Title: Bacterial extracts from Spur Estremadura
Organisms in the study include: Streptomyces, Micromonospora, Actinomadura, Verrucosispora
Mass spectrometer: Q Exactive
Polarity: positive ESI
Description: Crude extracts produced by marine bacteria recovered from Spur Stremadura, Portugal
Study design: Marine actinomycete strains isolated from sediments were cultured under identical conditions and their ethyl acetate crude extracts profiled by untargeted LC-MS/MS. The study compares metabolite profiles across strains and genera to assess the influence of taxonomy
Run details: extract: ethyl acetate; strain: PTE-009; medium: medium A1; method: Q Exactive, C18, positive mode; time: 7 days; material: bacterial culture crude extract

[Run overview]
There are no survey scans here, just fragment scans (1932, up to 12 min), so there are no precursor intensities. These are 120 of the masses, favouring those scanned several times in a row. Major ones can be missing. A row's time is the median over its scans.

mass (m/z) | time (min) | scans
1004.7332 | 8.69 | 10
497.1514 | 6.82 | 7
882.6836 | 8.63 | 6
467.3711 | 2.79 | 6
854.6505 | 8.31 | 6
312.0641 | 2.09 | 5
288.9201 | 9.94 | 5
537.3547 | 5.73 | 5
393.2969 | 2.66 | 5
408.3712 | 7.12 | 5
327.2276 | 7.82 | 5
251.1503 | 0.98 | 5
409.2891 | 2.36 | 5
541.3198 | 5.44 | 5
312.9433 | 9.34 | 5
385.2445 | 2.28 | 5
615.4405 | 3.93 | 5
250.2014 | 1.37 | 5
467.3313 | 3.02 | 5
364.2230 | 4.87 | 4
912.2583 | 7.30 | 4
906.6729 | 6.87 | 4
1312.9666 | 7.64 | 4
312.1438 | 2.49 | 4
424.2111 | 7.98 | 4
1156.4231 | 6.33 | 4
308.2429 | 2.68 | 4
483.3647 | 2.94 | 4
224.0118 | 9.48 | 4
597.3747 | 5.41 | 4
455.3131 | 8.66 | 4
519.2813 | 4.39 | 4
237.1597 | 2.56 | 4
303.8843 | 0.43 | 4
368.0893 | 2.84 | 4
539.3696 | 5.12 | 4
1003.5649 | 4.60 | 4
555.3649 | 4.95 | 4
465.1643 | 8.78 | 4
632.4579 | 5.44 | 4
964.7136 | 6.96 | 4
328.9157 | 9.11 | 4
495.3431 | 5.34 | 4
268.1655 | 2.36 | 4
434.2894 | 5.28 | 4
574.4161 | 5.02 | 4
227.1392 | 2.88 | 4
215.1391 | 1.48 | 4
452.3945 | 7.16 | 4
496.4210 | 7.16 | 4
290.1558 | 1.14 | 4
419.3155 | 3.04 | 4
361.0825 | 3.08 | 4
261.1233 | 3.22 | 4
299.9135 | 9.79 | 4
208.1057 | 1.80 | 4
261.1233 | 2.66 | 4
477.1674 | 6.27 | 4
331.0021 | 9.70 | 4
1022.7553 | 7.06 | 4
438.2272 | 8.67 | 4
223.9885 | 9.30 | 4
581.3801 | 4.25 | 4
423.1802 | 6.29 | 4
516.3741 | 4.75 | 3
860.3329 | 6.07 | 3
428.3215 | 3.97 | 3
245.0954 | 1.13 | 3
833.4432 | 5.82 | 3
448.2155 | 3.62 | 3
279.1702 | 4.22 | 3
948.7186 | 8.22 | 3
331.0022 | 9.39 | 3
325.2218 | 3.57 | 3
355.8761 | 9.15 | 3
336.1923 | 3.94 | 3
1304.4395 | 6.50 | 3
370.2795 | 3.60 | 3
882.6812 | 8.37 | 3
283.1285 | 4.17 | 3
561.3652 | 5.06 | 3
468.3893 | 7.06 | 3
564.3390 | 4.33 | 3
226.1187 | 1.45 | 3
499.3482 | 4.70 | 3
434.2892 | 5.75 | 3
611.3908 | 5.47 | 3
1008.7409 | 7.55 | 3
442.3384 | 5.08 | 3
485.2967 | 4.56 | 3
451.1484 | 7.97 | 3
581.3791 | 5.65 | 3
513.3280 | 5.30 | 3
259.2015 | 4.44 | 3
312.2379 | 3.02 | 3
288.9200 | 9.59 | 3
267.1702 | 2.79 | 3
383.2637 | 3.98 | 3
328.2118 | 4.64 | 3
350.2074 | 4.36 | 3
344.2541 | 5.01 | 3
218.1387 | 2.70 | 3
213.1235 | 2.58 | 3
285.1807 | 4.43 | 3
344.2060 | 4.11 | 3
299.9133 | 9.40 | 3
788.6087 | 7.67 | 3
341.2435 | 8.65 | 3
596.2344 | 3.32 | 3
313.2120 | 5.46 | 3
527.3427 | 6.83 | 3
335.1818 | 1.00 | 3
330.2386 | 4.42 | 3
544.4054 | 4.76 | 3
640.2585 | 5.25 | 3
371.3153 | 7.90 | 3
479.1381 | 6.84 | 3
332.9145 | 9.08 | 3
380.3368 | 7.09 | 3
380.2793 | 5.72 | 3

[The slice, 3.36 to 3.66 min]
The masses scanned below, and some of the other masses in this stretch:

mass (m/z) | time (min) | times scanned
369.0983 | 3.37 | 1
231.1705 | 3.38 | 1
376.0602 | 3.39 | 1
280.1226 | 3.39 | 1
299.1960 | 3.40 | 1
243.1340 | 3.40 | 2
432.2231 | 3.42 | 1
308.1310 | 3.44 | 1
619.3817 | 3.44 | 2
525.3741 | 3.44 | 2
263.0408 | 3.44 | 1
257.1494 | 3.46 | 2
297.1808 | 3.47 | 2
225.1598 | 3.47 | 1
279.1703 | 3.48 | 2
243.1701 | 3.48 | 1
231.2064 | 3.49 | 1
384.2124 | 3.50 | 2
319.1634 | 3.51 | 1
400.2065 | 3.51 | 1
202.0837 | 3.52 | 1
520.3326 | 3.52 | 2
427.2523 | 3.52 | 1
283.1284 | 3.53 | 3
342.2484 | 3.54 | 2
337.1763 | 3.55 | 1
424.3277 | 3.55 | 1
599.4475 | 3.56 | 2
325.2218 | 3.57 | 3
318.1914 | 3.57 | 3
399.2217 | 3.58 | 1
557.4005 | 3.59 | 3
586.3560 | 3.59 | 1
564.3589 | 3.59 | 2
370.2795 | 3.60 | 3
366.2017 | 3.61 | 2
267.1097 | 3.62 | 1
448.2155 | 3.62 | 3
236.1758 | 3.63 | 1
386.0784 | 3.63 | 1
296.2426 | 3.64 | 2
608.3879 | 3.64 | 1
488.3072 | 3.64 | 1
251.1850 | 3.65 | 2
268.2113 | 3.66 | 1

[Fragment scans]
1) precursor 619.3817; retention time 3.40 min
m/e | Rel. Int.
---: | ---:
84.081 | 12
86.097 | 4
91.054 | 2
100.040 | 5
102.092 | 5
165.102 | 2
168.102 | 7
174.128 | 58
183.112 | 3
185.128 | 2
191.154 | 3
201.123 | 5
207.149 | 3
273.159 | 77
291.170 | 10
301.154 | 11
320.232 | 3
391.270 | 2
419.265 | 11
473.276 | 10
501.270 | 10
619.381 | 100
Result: Low-mass fragments fit 86.097 C5H12N+, 84.081 C5H10N+. Possible markers: 84.081 (lysine or pipecolate immonium).

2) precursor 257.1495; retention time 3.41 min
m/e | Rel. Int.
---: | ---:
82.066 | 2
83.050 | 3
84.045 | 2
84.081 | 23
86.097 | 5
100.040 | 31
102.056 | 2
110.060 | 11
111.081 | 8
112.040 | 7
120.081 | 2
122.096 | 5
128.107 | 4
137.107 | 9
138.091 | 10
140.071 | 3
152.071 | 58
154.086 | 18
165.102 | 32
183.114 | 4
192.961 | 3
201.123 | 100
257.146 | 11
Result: Likely formula C12H20N2O4 ([M+H]+, ion C12H21N2O4+). Estimated probability 0.92.
Possible structures for C12H20N2O4 [M+H]+ (probability):
0.14 CCC(=O)N(O)CCCCCN1C(=O)CCC1=O (in silico)
0.86 none of these

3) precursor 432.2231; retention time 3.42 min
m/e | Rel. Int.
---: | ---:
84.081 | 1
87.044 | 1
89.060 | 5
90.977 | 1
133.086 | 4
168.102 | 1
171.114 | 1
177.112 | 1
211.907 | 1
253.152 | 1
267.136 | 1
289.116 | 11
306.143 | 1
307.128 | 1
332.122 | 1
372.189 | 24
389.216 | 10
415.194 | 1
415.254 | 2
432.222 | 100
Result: Losses from the precursor: HNCO to 389.216. Low-mass fragments fit 89.060 C4H9O2+, 84.081 C5H10N+. Possible markers: 89.060 (polyethylene glycol unit).

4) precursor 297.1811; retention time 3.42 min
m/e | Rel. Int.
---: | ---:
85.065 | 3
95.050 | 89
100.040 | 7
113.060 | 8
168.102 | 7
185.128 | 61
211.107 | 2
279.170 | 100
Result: Likely formula C15H24N2O4 ([M+H]+, ion C15H25N2O4+). Estimated probability 0.87.

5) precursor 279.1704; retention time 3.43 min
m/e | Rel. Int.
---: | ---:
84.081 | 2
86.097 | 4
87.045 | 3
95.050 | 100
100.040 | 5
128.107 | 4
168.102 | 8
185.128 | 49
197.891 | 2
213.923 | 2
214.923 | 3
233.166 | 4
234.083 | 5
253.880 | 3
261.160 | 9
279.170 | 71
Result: Likely formula C15H22N2O3 ([M+H]+, ion C15H23N2O3+). Estimated probability 0.85.

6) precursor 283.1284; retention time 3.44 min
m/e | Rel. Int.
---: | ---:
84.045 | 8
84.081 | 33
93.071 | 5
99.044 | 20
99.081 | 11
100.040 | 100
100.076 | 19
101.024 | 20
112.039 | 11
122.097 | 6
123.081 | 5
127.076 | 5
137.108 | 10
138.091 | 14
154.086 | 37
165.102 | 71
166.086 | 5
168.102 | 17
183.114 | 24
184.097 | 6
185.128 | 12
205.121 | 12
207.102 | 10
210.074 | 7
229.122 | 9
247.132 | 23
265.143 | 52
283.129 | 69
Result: The ion is C13H19N2O5+. Estimated probability 0.97.

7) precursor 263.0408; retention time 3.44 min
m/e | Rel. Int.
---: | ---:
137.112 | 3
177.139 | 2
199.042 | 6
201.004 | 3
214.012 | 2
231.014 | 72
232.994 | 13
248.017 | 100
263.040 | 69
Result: Losses from the precursor: CH4O to 231.014. Likely formula C10H14O4S2 ([M+H]+, ion C10H15O4S2+). Estimated probability 0.74.

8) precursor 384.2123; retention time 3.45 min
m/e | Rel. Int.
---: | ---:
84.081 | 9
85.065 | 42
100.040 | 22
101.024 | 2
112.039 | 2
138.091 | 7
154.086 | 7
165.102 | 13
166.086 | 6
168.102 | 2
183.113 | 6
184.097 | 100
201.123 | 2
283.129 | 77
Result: Tentative composition C18H30N3O6+. Estimated probability 0.76.

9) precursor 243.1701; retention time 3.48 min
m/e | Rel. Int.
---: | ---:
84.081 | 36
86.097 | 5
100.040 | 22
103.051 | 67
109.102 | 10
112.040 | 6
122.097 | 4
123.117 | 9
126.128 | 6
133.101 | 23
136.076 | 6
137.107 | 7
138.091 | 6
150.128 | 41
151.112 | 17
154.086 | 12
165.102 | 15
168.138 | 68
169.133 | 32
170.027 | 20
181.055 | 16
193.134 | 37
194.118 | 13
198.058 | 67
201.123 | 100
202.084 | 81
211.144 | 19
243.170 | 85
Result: Losses from the precursor: CH4O to 211.144, C3H6 to 201.123, C2H5NO2 to 168.138. Tentative composition C12H23N2O3+. Another ion of the same compound would help confirm this. Estimated probability 0.83.

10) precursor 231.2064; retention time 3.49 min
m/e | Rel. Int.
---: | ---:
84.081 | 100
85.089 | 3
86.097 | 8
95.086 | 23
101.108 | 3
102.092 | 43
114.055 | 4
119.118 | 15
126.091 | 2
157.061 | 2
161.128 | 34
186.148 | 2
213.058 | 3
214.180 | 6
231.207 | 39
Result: Likely formula C12H26N2O2 ([M+H]+, ion C12H27N2O2+). Estimated probability 0.95. Likely class: Fatty Acyls.
Possible structures for C12H26N2O2 [M+H]+ (probability):
0.18 CCCCCCC(=O)N(O)CCCCCN (in silico)
0.82 none of these

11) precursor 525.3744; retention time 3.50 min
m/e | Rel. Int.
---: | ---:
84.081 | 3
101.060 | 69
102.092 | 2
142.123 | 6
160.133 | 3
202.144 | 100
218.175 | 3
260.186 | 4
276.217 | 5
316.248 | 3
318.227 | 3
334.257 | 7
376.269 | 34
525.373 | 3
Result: Tentative formulas, best first: C29H53N2O4S+ 0.11.

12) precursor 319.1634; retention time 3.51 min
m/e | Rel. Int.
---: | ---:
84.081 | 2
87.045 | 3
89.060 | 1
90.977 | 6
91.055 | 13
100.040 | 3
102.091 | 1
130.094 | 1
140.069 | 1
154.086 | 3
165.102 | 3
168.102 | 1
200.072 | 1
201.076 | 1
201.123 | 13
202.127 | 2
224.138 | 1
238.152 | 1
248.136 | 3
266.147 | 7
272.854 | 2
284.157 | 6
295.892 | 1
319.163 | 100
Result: Likely formula C15H24N2O4 ([M+Na]+, ion C15H24N2NaO4+). Another ion of the same compound would help confirm this. Estimated probability 0.81.

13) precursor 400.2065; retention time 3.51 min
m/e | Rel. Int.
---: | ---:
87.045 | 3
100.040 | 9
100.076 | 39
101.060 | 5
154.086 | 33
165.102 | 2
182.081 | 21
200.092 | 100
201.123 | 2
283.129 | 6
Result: Tentative composition C18H30N3O7+. Estimated probability 0.53.

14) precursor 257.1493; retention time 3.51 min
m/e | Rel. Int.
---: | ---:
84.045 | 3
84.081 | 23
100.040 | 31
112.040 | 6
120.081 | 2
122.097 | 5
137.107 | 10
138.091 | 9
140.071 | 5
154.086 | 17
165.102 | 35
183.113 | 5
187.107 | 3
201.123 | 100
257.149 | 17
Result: Likely formula C12H20N2O4 ([M+H]+, ion C12H21N2O4+). Estimated probability 0.96.
Possible structures for C12H20N2O4 [M+H]+ (probability):
0.14 CCC(=O)N(O)CCCCCN1C(=O)CCC1=O (in silico)
0.86 none of these

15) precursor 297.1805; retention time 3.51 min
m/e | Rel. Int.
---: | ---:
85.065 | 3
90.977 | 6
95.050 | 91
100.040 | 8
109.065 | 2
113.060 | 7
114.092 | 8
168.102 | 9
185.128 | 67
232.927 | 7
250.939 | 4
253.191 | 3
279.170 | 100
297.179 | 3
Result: Likely formula C15H24N2O4 ([M+H]+, ion C15H25N2O4+). Estimated probability 0.86.

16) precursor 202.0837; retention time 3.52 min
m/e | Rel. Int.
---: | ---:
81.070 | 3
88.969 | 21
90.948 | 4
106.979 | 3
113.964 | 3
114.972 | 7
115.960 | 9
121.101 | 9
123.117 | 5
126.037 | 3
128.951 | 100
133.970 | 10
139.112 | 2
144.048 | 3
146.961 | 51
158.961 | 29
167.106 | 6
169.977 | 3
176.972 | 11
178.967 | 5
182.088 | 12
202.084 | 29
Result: Reads as inorganic or metal-containing ion. Estimated probability 0.80.

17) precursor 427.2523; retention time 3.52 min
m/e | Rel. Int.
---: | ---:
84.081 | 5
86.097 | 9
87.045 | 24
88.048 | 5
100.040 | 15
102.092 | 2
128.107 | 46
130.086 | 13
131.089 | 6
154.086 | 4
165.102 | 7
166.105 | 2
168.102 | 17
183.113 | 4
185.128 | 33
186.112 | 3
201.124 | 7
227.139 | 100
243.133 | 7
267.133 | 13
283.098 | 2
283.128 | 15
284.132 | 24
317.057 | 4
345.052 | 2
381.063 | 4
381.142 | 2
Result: Tentative composition C20H35N4O6+. Estimated probability 0.69.

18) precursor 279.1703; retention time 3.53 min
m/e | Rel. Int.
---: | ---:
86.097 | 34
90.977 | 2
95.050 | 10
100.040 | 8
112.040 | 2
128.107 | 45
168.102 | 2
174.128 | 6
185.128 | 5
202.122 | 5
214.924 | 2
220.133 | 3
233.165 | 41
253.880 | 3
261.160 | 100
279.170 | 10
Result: The ion is C15H23N2O3+. Estimated probability 0.99.

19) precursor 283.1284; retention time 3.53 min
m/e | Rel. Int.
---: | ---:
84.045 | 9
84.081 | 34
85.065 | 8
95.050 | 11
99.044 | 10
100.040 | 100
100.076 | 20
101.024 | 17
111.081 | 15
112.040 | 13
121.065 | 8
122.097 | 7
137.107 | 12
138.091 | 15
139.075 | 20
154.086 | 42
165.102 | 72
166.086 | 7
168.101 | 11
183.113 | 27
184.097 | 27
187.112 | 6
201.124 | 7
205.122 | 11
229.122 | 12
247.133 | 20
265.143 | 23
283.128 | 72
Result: The ion is C13H19N2O5+. Estimated probability 0.97.

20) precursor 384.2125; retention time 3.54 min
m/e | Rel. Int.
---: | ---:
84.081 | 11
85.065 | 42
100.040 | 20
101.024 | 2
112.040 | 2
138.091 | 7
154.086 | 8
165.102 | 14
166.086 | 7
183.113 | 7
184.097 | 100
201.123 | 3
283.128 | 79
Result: Tentative composition C18H30N3O6+. Estimated probability 0.76.

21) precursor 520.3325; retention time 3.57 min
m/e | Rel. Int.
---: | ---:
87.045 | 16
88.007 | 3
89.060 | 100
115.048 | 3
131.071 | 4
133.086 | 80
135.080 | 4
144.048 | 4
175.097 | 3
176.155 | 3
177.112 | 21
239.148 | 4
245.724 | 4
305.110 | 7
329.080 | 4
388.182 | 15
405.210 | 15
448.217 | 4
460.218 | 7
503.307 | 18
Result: C22H46O12, [M+NH4]+: undecaethylene glycol or an isomer (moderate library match). C(COCCOCCOCCOCCOCCOCCOCCOCCOCCO)OCCO

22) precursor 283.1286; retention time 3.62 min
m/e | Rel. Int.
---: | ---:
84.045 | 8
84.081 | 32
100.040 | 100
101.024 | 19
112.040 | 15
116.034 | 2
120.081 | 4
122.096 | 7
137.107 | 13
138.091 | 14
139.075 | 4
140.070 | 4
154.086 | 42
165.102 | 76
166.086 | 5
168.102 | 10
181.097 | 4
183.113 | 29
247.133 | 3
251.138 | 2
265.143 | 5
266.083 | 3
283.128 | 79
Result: The ion is C13H19N2O5+. Estimated probability 0.97.

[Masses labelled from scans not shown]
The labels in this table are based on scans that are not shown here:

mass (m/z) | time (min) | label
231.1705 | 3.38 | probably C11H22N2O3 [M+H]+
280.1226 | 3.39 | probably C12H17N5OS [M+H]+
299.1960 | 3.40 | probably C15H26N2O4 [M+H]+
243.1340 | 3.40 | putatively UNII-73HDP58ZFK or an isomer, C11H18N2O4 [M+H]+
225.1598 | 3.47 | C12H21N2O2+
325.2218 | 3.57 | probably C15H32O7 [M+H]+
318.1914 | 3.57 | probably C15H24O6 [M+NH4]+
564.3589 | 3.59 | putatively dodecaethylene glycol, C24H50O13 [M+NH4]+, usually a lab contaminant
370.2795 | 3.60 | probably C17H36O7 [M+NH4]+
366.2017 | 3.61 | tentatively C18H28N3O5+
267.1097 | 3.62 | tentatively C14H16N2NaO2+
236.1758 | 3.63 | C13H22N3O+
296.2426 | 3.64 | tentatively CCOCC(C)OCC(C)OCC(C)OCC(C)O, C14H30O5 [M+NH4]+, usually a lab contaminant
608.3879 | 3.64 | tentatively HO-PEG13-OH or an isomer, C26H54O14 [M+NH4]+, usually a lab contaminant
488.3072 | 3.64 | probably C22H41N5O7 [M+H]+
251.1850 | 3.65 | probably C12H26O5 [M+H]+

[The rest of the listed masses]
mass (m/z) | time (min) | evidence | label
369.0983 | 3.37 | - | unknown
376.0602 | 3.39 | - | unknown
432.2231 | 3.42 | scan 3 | unknown
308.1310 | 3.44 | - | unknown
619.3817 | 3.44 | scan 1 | unknown
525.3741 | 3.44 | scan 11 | unknown
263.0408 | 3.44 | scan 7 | probably C10H14O4S2 [M+H]+
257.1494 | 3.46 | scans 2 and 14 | probably C12H20N2O4 [M+H]+
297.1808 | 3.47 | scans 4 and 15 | probably C15H24N2O4 [M+H]+
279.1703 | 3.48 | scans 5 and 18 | probably C15H22N2O3 [M+H]+
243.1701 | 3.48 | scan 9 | tentatively C12H23N2O3+
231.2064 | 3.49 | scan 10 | probably C12H26N2O2 [M+H]+
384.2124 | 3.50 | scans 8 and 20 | tentatively C18H30N3O6+
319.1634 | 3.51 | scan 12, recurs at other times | probably C15H24N2O4 [M+Na]+ (perhaps background, or a peak's tail)
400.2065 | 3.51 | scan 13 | tentatively C18H30N3O7+
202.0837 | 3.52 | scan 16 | probably an inorganic or metal-containing ion
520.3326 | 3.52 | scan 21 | tentatively undecaethylene glycol or an isomer, C22H46O12 [M+NH4]+, usually a lab contaminant
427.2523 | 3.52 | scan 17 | tentatively C20H35N4O6+
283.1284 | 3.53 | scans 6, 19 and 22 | C13H19N2O5+
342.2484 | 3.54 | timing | probably [M+NH4]+ of the molecule that gives 325.2218 (C15H32O7)
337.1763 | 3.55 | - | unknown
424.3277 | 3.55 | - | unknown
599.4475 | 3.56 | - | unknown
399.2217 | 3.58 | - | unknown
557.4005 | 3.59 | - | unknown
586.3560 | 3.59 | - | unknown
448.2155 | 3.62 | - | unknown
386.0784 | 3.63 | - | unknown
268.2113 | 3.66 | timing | probably [M+NH4]+ of the molecule that gives 251.1850 (C12H26O5)

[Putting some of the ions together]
- At 3.57 min, 2 masses probably come from one molecule, C15H32O7: 325.2218 [M+H]+ and 342.2484 [M+NH4]+.
- At 3.65 min, 2 masses probably come from one molecule, C12H26O5: 251.1850 [M+H]+ and 268.2113 [M+NH4]+.